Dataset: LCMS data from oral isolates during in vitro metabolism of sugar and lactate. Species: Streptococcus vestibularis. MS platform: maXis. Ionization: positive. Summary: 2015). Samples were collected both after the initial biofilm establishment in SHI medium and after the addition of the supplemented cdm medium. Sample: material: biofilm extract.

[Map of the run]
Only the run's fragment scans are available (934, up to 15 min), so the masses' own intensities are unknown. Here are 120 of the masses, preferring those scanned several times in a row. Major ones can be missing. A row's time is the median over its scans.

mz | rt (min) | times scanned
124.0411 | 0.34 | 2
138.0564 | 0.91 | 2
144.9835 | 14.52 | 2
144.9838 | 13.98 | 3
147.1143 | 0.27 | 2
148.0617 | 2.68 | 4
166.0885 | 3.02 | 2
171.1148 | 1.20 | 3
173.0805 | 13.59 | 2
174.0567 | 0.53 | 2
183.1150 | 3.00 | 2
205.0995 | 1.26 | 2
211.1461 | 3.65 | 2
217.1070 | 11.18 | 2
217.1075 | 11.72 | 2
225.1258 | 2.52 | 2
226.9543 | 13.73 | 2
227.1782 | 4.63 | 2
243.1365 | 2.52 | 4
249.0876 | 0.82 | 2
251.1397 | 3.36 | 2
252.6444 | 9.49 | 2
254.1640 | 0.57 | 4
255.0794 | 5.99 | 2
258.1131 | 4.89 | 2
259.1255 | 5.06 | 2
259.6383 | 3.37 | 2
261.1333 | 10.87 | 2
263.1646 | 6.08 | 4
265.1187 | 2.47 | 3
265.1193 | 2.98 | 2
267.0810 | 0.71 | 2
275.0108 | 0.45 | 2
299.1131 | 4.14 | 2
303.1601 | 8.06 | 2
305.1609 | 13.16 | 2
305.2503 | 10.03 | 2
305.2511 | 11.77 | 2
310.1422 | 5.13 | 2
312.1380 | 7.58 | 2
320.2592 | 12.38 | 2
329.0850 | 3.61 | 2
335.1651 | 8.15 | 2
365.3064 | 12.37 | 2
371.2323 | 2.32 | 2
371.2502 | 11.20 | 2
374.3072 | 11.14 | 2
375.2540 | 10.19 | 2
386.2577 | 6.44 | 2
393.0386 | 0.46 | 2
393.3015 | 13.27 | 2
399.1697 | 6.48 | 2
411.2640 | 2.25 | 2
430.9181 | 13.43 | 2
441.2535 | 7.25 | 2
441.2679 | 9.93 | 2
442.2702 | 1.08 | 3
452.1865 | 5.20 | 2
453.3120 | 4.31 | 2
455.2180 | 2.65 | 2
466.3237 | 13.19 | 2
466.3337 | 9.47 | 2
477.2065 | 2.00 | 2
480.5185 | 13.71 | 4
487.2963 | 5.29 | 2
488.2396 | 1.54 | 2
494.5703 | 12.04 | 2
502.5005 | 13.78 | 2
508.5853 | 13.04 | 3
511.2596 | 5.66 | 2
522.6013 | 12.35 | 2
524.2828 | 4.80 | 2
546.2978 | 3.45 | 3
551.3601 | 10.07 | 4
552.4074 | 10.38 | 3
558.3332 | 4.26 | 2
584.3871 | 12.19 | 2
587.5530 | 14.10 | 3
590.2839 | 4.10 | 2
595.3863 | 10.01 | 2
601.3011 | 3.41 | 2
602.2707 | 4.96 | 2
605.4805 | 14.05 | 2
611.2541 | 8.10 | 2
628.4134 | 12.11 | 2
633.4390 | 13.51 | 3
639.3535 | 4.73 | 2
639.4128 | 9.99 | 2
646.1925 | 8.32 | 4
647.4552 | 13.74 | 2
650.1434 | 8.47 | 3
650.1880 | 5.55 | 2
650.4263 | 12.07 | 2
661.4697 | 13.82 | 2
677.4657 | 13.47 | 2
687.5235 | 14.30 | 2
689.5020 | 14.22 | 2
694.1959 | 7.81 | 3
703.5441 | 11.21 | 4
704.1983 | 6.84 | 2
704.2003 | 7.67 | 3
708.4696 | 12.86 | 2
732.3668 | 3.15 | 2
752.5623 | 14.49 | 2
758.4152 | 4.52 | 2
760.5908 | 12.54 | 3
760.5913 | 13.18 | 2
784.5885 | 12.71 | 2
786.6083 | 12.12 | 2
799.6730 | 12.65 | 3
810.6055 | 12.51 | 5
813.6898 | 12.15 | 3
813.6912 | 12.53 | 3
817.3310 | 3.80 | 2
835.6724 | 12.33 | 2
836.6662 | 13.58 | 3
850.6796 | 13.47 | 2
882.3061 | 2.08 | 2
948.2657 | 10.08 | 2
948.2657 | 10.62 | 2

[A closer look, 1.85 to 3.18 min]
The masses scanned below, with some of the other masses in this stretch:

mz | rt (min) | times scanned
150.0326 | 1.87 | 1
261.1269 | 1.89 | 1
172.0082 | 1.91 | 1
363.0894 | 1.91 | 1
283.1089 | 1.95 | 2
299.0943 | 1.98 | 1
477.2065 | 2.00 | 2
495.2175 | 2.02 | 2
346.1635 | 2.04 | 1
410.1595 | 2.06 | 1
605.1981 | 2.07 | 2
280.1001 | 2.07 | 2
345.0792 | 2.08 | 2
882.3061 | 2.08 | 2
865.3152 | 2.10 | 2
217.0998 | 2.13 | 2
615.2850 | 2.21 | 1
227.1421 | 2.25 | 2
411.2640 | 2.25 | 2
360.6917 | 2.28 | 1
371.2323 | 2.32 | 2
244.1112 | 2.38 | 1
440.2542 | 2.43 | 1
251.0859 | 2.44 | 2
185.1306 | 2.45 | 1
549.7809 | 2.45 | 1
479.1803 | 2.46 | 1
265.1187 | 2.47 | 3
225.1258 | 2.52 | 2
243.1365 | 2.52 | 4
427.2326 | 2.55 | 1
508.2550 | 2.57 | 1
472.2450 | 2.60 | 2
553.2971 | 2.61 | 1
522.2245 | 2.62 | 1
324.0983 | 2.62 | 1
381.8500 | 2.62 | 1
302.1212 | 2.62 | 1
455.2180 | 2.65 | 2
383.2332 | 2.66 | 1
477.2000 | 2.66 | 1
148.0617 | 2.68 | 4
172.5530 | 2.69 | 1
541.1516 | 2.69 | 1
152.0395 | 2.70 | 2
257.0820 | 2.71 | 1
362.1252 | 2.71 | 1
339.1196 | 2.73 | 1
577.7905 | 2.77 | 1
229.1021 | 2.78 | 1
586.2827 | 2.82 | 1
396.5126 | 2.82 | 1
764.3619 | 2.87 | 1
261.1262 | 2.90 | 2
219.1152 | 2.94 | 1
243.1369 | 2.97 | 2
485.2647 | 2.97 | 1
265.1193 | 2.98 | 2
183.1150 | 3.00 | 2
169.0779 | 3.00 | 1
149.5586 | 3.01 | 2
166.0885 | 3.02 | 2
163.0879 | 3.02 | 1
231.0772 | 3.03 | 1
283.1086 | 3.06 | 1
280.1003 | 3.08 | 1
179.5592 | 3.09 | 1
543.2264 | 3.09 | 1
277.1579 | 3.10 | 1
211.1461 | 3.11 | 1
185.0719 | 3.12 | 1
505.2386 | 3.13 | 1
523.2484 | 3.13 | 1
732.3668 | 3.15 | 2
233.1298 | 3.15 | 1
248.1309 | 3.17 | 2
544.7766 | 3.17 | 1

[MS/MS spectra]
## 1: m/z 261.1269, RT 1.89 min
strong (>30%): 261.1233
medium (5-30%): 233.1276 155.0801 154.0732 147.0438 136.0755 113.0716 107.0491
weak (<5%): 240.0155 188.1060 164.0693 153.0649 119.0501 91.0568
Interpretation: Likely cyclo(tyrosyl-prolyl), O=C1NC(Cc2ccc(O)cc2)C(=O)N2CCCC12 or a close isomer (C14H16N2O3, [M+H]+). Estimated probability 0.84. Class: Carboxylic acids and derivatives.
Peak assignments:
107.0491 = C7H7O+
113.0716 = C5H9N2O+
119.0501 = C8H7O+
136.0755 = C8H10NO+
147.0438 = C9H7O2+
153.0649 = C7H9N2O2+
155.0801 = C7H11N2O2+
164.0693 = C9H10NO2+ (C5H7NO lost)
188.1060 = C12H14NO+ (C2H3NO2 lost)
233.1276 = C13H17N2O2+ (CO lost)
261.1233 = C14H17N2O3+ (precursor)

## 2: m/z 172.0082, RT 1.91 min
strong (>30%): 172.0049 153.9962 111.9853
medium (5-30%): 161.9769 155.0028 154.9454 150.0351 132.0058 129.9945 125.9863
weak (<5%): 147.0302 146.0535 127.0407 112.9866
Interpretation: Precursor loses H2O to 153.9962, C2H4O2 to 111.9853. Tentative formulas, best first: C6H6NO3S+ 0.67. The first would be C6H5NO3S as [M+H]+. Under C6H6NO3S+: assigned product ions: 153.9962 C6H4NO2S+, 129.9945 C4H4NO2S+, 111.9853 C4H2NOS+.

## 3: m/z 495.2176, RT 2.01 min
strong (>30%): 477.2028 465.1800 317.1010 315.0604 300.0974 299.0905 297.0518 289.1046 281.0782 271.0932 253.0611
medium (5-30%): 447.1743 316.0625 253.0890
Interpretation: Precursor loses H2O to 477.2028.

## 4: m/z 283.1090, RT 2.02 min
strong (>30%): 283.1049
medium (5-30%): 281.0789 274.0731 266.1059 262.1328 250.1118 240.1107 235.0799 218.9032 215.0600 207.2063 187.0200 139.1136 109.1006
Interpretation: Elutes with scan 1, and together they fit one molecule, C14H16N2O3, as [M+H]+ there and [M+Na]+ here. That would make the ion C14H16N2NaO3+.

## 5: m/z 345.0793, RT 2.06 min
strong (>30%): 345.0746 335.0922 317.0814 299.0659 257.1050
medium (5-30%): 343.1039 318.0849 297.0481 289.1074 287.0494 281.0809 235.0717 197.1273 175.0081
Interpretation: Best ion formula, uncertain: C21H13O5+. Another ion of the same compound would help confirm this. Some main peaks are unassigned, so the spectrum may be mixed.

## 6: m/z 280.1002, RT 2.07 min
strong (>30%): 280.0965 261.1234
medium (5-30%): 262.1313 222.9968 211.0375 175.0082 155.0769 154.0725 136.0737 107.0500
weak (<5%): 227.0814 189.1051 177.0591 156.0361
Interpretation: Unassigned.

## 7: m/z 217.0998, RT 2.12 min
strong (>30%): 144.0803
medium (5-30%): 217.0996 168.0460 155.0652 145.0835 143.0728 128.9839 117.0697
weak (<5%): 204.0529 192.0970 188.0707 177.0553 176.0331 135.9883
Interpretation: Best ion formula, uncertain: C12H13N2O2+. Estimated probability 0.60.
Peak assignments:
117.0697 = C9H9+
144.0803 = C10H10N+ (C2H3NO2 lost)
168.0460 = C11H6NO+
188.0707 = C11H10NO2+ (CH3N lost)

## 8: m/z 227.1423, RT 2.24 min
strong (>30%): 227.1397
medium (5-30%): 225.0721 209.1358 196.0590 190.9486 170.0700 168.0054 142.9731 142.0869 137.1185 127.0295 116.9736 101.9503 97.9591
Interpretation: Best ion formula, uncertain: C11H19N2O3+. A better scan would help confirm this. Some main peaks are unassigned, so the spectrum may be mixed.

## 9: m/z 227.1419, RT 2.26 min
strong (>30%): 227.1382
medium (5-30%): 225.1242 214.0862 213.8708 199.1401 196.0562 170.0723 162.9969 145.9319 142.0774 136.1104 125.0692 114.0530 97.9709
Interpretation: Best ion formula, uncertain: C11H19N2O3+. A better scan would help confirm this.

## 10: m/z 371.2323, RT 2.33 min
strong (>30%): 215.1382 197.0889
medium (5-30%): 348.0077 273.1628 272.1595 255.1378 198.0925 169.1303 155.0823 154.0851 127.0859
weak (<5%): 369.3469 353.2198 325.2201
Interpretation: Ion C17H31N4O5+, likely [M+H]+ of C17H30N4O5; structure open. A better scan would help confirm this. Estimated probability 0.74.
Chance of each structure for C17H30N4O5 [M+H]+:
CC(C)C(N)C(=O)NCC(=O)N1CCCC1C(=O)NC(C(=O)O)C(C)C (in silico) 16%
not listed 84%
Peak assignments:
127.0859 = C6H11N2O+
154.0851 = C8H12NO2+
155.0823 = C7H11N2O2+
197.0889 = C4H13N4O5+
215.1382 = C10H19N2O3+
272.1595 = C12H22N3O4+ (C5H9NO lost)
325.2201 = C16H29N4O3+ (CH2O2 lost)
353.2198 = C17H29N4O4+ (H2O lost)

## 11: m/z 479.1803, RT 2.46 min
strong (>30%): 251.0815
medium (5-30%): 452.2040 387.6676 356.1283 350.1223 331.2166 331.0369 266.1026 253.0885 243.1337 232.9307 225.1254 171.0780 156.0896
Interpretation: Best ion formula, uncertain: C20H32N4NaO4S2+. Another ion of the same compound would help confirm this. Estimated probability 0.63.

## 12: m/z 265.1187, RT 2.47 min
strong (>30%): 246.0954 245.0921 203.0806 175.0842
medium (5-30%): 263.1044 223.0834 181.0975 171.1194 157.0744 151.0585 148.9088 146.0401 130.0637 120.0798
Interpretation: Composition C11H18N2NaO4+; not identified further. Another ion of the same compound would help confirm this.

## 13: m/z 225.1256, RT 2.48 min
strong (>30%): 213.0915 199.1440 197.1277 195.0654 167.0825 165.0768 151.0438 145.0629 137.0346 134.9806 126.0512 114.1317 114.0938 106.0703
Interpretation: Best ion formula, uncertain: C11H17N2O3+. Another ion of the same compound would help confirm this. Some main peaks are unassigned, so the spectrum may be mixed.

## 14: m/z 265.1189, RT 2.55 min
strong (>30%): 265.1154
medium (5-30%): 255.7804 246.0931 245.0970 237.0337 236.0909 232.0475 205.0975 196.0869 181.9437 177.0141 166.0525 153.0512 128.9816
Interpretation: Best ion formula, uncertain: C11H18N2NaO4+. Another ion of the same compound would help confirm this.

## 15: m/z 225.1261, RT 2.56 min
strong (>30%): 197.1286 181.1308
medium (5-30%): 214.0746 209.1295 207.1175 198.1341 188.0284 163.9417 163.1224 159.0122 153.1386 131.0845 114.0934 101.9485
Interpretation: Best ion formula, uncertain: C11H17N2O3+. Another ion of the same compound would help confirm this. Some main peaks are unassigned, so the spectrum may be mixed.

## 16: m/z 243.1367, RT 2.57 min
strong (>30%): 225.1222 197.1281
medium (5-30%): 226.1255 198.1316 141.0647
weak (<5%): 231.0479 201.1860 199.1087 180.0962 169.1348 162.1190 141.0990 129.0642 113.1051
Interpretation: Composition C11H19N2O4+; not identified further. A better scan would help confirm this. Estimated probability 0.93.
Peak assignments:
129.0642 = C5H9N2O2+
141.0647 = C6H9N2O2+
197.1281 = C10H17N2O2+ (CH2O2 lost)
225.1222 = C11H17N2O3+ (H2O lost)

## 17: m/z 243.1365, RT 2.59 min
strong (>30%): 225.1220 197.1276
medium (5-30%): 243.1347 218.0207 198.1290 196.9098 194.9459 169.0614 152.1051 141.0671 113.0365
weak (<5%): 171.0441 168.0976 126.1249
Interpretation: Best ion formula, uncertain: C11H19N2O4+. Estimated probability 0.89.
Peak assignments:
113.0365 = C9H5+
141.0671 = C6H9N2O2+
152.1051 = C9H14NO+ (C2H5NO3 lost)
169.0614 = C7H9N2O3+ (C4H10O lost)
197.1276 = C10H17N2O2+ (CH2O2 lost)
225.1220 = C11H17N2O3+ (H2O lost)
243.1347 = C11H19N2O4+ (precursor)

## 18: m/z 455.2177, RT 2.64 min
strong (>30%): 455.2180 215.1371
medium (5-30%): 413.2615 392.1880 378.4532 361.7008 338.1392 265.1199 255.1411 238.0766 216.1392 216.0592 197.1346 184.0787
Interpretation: Best ion formula, uncertain: C20H31N4O8+. A better scan would help confirm this. Estimated probability 0.65.
Chance of each structure for C20H30N4O8 [M+H]+:
CC(C)C(NC(=O)C1CCCN1C(=O)C(CCC(=O)O)NC(=O)C1CCC(=O)N1)C(=O)O (in silico) 12%
not listed 88%
Peak assignments:
215.1371 = C10H19N2O3+
216.0592 = C7H10N3O5+
255.1411 = C10H23O7+
455.2180 = C20H31N4O8+ (precursor)

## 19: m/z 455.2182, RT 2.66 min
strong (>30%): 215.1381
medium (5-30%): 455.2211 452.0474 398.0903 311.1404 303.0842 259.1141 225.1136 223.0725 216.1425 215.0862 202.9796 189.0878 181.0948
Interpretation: Best ion formula, uncertain: C20H31N4O8+. A better scan would help confirm this. Estimated probability 0.52.
Chance of each structure for C20H30N4O8 [M+H]+:
CC(C)C(NC(=O)C1CCCN1C(=O)C(CCC(=O)O)NC(=O)C1CCC(=O)N1)C(=O)O (in silico) 10%
not listed 90%
Peak assignments:
189.0878 = C7H13N2O4+
215.1381 = C10H19N2O3+
303.0842 = C11H15N2O8+
311.1404 = C18H19N2O3+

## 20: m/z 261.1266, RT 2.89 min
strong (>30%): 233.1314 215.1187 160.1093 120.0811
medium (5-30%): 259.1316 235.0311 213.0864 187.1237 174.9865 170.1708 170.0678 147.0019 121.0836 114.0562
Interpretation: Best ion formula, uncertain: C14H17N2O3+. A better scan would help confirm this.

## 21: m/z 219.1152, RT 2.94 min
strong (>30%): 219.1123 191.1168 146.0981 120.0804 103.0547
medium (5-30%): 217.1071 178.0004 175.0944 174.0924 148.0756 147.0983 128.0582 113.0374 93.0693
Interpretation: Best ion formula, uncertain: C12H15N2O2+. Estimated probability 0.66. Class: Carboxylic acids and derivatives.
Peak assignments:
93.0693 = C7H9+
103.0547 = C8H7+
113.0374 = C9H5+
120.0804 = C8H10N+ (C4H5NO2 lost)
148.0756 = C9H10NO+ (C3H5NO lost)
174.0924 = C11H12NO+ (CH3NO lost)
191.1168 = C11H15N2O+ (CO lost)

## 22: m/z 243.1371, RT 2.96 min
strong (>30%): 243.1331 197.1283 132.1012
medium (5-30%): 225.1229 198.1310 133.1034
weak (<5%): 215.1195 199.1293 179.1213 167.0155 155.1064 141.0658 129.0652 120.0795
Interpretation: Ion C11H19N2O4+, likely [M+H]+ of C11H18N2O4; structure open. Estimated probability 0.85. Class: Carboxylic acids and derivatives.
Chance of each structure for C11H18N2O4 [M+H]+:
Pyroglutamylleucine, CC(C)CC(NC(=O)C1CCC(=O)N1)C(=O)O 35%
2-[(5-oxopyrrolidine-2-carbonyl)amino]hexanoic acid, CCCCC(NC(=O)C1CCC(=O)N1)C(=O)O 6%
PyroglutamylIsoleucine, CCC(C)C(NC(=O)C1CCC(=O)N1)C(=O)O 5%
not listed 54%
Peak assignments:
129.0652 = C5H9N2O2+
132.1012 = C6H14NO2+
141.0658 = C6H9N2O2+
197.1283 = C10H17N2O2+ (CH2O2 lost)
225.1229 = C11H17N2O3+ (H2O lost)
243.1331 = C11H19N2O4+ (precursor)

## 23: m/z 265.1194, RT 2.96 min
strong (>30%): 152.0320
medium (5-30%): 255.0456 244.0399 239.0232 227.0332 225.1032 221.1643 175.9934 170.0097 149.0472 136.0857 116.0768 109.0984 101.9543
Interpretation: Comes out with scan 22, and the two masses fit one molecule, C11H18N2O4, as [M+H]+ there and [M+Na]+ here. The ion is then C11H18N2NaO4+.

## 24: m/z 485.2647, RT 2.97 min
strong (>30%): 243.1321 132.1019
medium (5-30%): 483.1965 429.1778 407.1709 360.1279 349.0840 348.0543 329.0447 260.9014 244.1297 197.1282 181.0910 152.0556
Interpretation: Comes out with scan 22, and the two masses fit one molecule, C11H18N2O4, as [M+H]+ there and [2M+H]+ here. That would make the ion C22H37N4O8+.
Peak assignments:
132.1019 = C6H14NO2+
152.0556 = C4H10NO5+
181.0910 = C4H13N4O4+
197.1282 = C10H17N2O2+
244.1297 = C10H18N3O4+

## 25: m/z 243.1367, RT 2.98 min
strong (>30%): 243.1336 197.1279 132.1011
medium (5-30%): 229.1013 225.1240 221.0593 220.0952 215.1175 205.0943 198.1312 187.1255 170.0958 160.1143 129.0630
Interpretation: Ion C11H19N2O4+, likely [M+H]+ of C11H18N2O4; structure open. Estimated probability 0.91. Class: Carboxylic acids and derivatives.
Peak assignments:
132.1011 = C6H14NO2+
197.1279 = C10H17N2O2+ (CH2O2 lost)
225.1240 = C11H17N2O3+ (H2O lost)
243.1336 = C11H19N2O4+ (precursor)

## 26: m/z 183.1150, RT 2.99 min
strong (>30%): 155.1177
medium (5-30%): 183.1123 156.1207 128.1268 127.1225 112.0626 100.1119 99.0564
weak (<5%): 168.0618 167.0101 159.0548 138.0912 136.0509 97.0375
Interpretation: Ion C9H15N2O2+, likely [M+H]+ of C9H14N2O2; structure open. Estimated probability 0.84.
Peak assignments:
99.0564 = C4H7N2O+ (C5H8O lost)
100.1119 = C6H14N+ (C3HNO2 lost)
127.1225 = C7H15N2+ (C2O2 lost)
155.1177 = C8H15N2O+ (CO lost)
183.1123 = C9H15N2O2+ (precursor)

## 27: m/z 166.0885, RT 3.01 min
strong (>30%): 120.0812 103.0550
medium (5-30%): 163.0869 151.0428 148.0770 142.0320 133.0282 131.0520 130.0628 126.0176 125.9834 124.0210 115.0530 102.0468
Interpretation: Ion C9H12NO2+, likely [M+H]+ of C9H11NO2; structure open. Estimated probability 0.85.
Chance of each structure for C9H11NO2 [M+H]+:
Phenylalanine, NC(Cc1ccccc1)C(=O)O 9%
Atrolactamide, CC(O)(C(N)=O)c1ccccc1 4%
not listed 87%
Peak assignments:
103.0550 = C8H7+ (CH5NO2 lost)
120.0812 = C8H10N+ (CH2O2 lost)
148.0770 = C9H10NO+ (H2O lost)

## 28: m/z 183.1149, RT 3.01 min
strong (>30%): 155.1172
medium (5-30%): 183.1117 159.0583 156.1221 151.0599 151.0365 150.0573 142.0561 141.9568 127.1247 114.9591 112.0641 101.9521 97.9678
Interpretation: Ion C9H15N2O2+, likely [M+H]+ of C9H14N2O2; structure open. A better scan would help confirm this. Estimated probability 0.82.
Peak assignments:
155.1172 = C8H15N2O+ (CO lost)
183.1117 = C9H15N2O2+ (precursor)

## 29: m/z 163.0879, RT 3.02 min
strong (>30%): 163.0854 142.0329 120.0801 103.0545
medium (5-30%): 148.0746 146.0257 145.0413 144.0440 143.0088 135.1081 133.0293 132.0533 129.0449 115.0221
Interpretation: Best ion formula, uncertain: C9H11N2O+.

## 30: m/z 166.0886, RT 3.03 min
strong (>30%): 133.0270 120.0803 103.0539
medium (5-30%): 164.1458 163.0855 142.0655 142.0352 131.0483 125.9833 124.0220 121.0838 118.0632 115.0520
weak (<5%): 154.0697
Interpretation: Ion C9H12NO2+, likely [M+H]+ of C9H11NO2; structure open. Estimated probability 0.89.
Peak assignments:
103.0539 = C8H7+ (CH5NO2 lost)
118.0632 = C8H8N+ (CH4O2 lost)
120.0803 = C8H10N+ (CH2O2 lost)
131.0483 = C9H7O+ (H2O + NH3 lost)

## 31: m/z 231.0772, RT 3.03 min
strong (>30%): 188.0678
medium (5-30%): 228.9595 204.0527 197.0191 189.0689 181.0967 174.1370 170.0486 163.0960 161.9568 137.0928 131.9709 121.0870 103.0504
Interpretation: [M+Na]+ of C10H12N2O3; best candidate, uncertain: N-carbamoylphenylalanine, NC(=O)NC(Cc1ccccc1)C(=O)O. Estimated probability 0.65. Class: Carboxylic acids and derivatives. Another ion of the same compound would help confirm this.
Peak assignments:
188.0678 = C9H11NNaO2+ (HNCO lost)

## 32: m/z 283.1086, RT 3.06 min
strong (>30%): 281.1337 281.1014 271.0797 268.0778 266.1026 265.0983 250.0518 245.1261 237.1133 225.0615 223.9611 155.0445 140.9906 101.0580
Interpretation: Best ion formula, uncertain: C16H15N2O3+. A better scan would help confirm this.

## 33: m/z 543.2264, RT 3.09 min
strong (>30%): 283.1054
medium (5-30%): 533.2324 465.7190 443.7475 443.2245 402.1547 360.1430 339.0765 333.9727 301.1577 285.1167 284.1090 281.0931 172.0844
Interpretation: Best ion formula, uncertain: C28H32N4NaO6+. A better scan would help confirm this. Estimated probability 0.89.
Peak assignments:
172.0844 = C8H11N3Na+
339.0765 = C19H12N2NaO3+

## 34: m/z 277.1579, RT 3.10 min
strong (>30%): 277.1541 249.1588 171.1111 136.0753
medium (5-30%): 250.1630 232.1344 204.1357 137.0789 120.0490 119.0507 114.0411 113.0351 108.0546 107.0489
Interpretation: [M+H]+ of C15H20N2O3; a weak lead is Cyclo(Tyr-Leu), CC(C)CC1NC(=O)C(Cc2ccc(O)cc2)NC1=O or something close to it. Estimated probability 0.55. Class: Carboxylic acids and derivatives.
Peak assignments:
107.0489 = C7H7O+
113.0351 = C4H5N2O2+
119.0507 = C8H7O+
136.0753 = C8H10NO+
171.1111 = C8H15N2O2+
204.1357 = C13H18NO+ (C2H3NO2 lost)
232.1344 = C14H18NO2+ (CH3NO lost)
249.1588 = C14H21N2O2+ (CO lost)
277.1541 = C15H21N2O3+ (precursor)

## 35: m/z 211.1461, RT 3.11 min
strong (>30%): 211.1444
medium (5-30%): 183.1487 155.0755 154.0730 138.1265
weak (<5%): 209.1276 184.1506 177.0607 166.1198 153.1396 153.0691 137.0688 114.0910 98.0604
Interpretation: [M+H]+ of C11H18N2O2; a weak lead is Cyclo(proline-leucine), CC(C)CC1NC(=O)C2CCCN2C1=O or something close to it. Estimated probability 0.56. Class: Carboxylic acids and derivatives.
Peak assignments:
98.0604 = C5H8NO+
114.0910 = C6H12NO+ (C5H7NO lost)
137.0688 = C7H9N2O+ (C4H10O lost)
138.1265 = C9H16N+ (C2H3NO2 lost)
153.1396 = C9H17N2+ (C2H2O2 lost)
183.1487 = C10H19N2O+ (CO lost)
211.1444 = C11H19N2O2+ (precursor)

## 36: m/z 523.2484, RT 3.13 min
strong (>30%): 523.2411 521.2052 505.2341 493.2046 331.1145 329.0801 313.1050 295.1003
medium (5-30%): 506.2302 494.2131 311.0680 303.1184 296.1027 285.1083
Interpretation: Precursor loses H2O to 505.2341. Tentative formulas, best first: C26H39N2O7S+ 0.20.

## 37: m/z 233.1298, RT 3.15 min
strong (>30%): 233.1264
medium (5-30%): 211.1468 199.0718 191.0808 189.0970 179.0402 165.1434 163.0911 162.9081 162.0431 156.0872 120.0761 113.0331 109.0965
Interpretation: Comes out with scan 35, and together they fit one molecule, C11H18N2O2, as [M+H]+ there and [M+Na]+ here. So this ion is probably C11H18N2NaO2+.

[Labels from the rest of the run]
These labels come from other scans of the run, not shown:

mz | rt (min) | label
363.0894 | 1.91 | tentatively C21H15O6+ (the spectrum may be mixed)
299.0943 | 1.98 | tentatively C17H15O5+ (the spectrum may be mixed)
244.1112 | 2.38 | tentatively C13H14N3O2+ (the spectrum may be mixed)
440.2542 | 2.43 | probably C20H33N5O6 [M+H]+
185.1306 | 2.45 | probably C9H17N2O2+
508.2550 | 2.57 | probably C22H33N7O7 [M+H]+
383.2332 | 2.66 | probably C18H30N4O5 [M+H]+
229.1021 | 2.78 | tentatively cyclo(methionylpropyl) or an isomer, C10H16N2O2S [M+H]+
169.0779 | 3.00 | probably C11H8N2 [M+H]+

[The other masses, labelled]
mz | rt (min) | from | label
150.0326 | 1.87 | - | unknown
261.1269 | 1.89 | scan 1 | likely cyclo(tyrosyl-prolyl) or an isomer, C14H16N2O3 [M+H]+
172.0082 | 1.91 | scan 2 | unknown
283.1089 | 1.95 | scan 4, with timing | probably [M+Na]+ of the molecule that gives 261.1269 (likely cyclo(tyrosyl-prolyl) or an isomer)
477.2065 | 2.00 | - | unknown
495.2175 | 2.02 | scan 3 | unknown
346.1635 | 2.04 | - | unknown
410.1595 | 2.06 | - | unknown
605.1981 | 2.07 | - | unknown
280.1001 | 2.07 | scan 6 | unknown
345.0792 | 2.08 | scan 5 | tentatively C21H13O5+ (the spectrum may be mixed)
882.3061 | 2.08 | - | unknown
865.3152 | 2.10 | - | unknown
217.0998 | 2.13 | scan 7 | tentatively C12H13N2O2+
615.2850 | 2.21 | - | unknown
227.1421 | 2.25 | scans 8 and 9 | tentatively C11H19N2O3+ (the spectrum may be mixed)
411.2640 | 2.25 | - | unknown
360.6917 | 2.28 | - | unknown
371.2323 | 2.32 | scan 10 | probably C17H30N4O5 [M+H]+
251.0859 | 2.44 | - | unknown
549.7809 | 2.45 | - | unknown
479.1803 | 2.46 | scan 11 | tentatively C20H32N4NaO4S2+
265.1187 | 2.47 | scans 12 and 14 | probably C11H18N2NaO4+
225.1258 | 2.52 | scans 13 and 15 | tentatively C11H17N2O3+ (the spectrum may be mixed)
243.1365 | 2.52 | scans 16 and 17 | probably C11H19N2O4+
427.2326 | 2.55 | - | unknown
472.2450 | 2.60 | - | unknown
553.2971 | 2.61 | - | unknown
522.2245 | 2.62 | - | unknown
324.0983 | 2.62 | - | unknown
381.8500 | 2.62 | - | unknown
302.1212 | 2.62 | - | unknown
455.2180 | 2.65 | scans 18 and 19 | tentatively C20H31N4O8+
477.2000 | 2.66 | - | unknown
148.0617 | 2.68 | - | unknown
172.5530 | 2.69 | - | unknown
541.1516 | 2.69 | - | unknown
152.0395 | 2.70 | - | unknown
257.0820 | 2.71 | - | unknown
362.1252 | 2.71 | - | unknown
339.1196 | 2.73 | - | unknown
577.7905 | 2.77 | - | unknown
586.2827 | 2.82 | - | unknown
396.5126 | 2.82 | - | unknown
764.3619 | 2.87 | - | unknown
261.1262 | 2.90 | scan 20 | tentatively C14H17N2O3+
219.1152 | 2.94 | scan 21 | tentatively C12H15N2O2+
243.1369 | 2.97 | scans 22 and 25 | probably C11H18N2O4 [M+H]+
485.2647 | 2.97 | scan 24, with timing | probably [2M+H]+ of the molecule that gives 243.1369 (C11H18N2O4)
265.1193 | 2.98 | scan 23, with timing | probably [M+Na]+ of the molecule that gives 243.1369 (C11H18N2O4)
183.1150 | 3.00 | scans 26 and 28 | probably C9H14N2O2 [M+H]+
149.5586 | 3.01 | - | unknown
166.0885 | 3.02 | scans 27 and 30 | probably C9H11NO2 [M+H]+
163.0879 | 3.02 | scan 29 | tentatively C9H11N2O+
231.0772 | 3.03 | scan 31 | tentatively N-carbamoylphenylalanine, C10H12N2O3 [M+Na]+
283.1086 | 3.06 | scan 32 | tentatively C16H15N2O3+
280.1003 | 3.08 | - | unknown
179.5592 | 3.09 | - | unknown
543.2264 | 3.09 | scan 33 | tentatively C28H32N4NaO6+
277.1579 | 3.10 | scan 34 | tentatively Cyclo(Tyr-Leu) or an isomer, C15H20N2O3 [M+H]+
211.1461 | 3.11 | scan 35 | tentatively Cyclo(proline-leucine) or an isomer, C11H18N2O2 [M+H]+
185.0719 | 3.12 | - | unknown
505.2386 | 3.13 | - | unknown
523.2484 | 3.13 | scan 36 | unknown
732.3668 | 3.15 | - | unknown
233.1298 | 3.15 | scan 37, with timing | probably [M+Na]+ of the molecule that gives 211.1461 (tentatively Cyclo(proline-leucine) or an isomer)
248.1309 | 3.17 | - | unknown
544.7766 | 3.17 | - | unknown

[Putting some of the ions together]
- At 1.89 min, 2 masses probably come from one molecule, likely cyclo(tyrosyl-prolyl) or an isomer (C14H16N2O3): 261.1269 [M+H]+ and 283.1089 [M+Na]+.
- At 2.97 min, 3 masses probably come from one molecule, C11H18N2O4: 243.1369 [M+H]+, 265.1193 [M+Na]+ and 485.2647 [2M+H]+.
- At 3.11 min, 2 masses probably come from one molecule, tentatively Cyclo(proline-leucine) or an isomer (C11H18N2O2): 211.1461 [M+H]+ and 233.1298 [M+Na]+.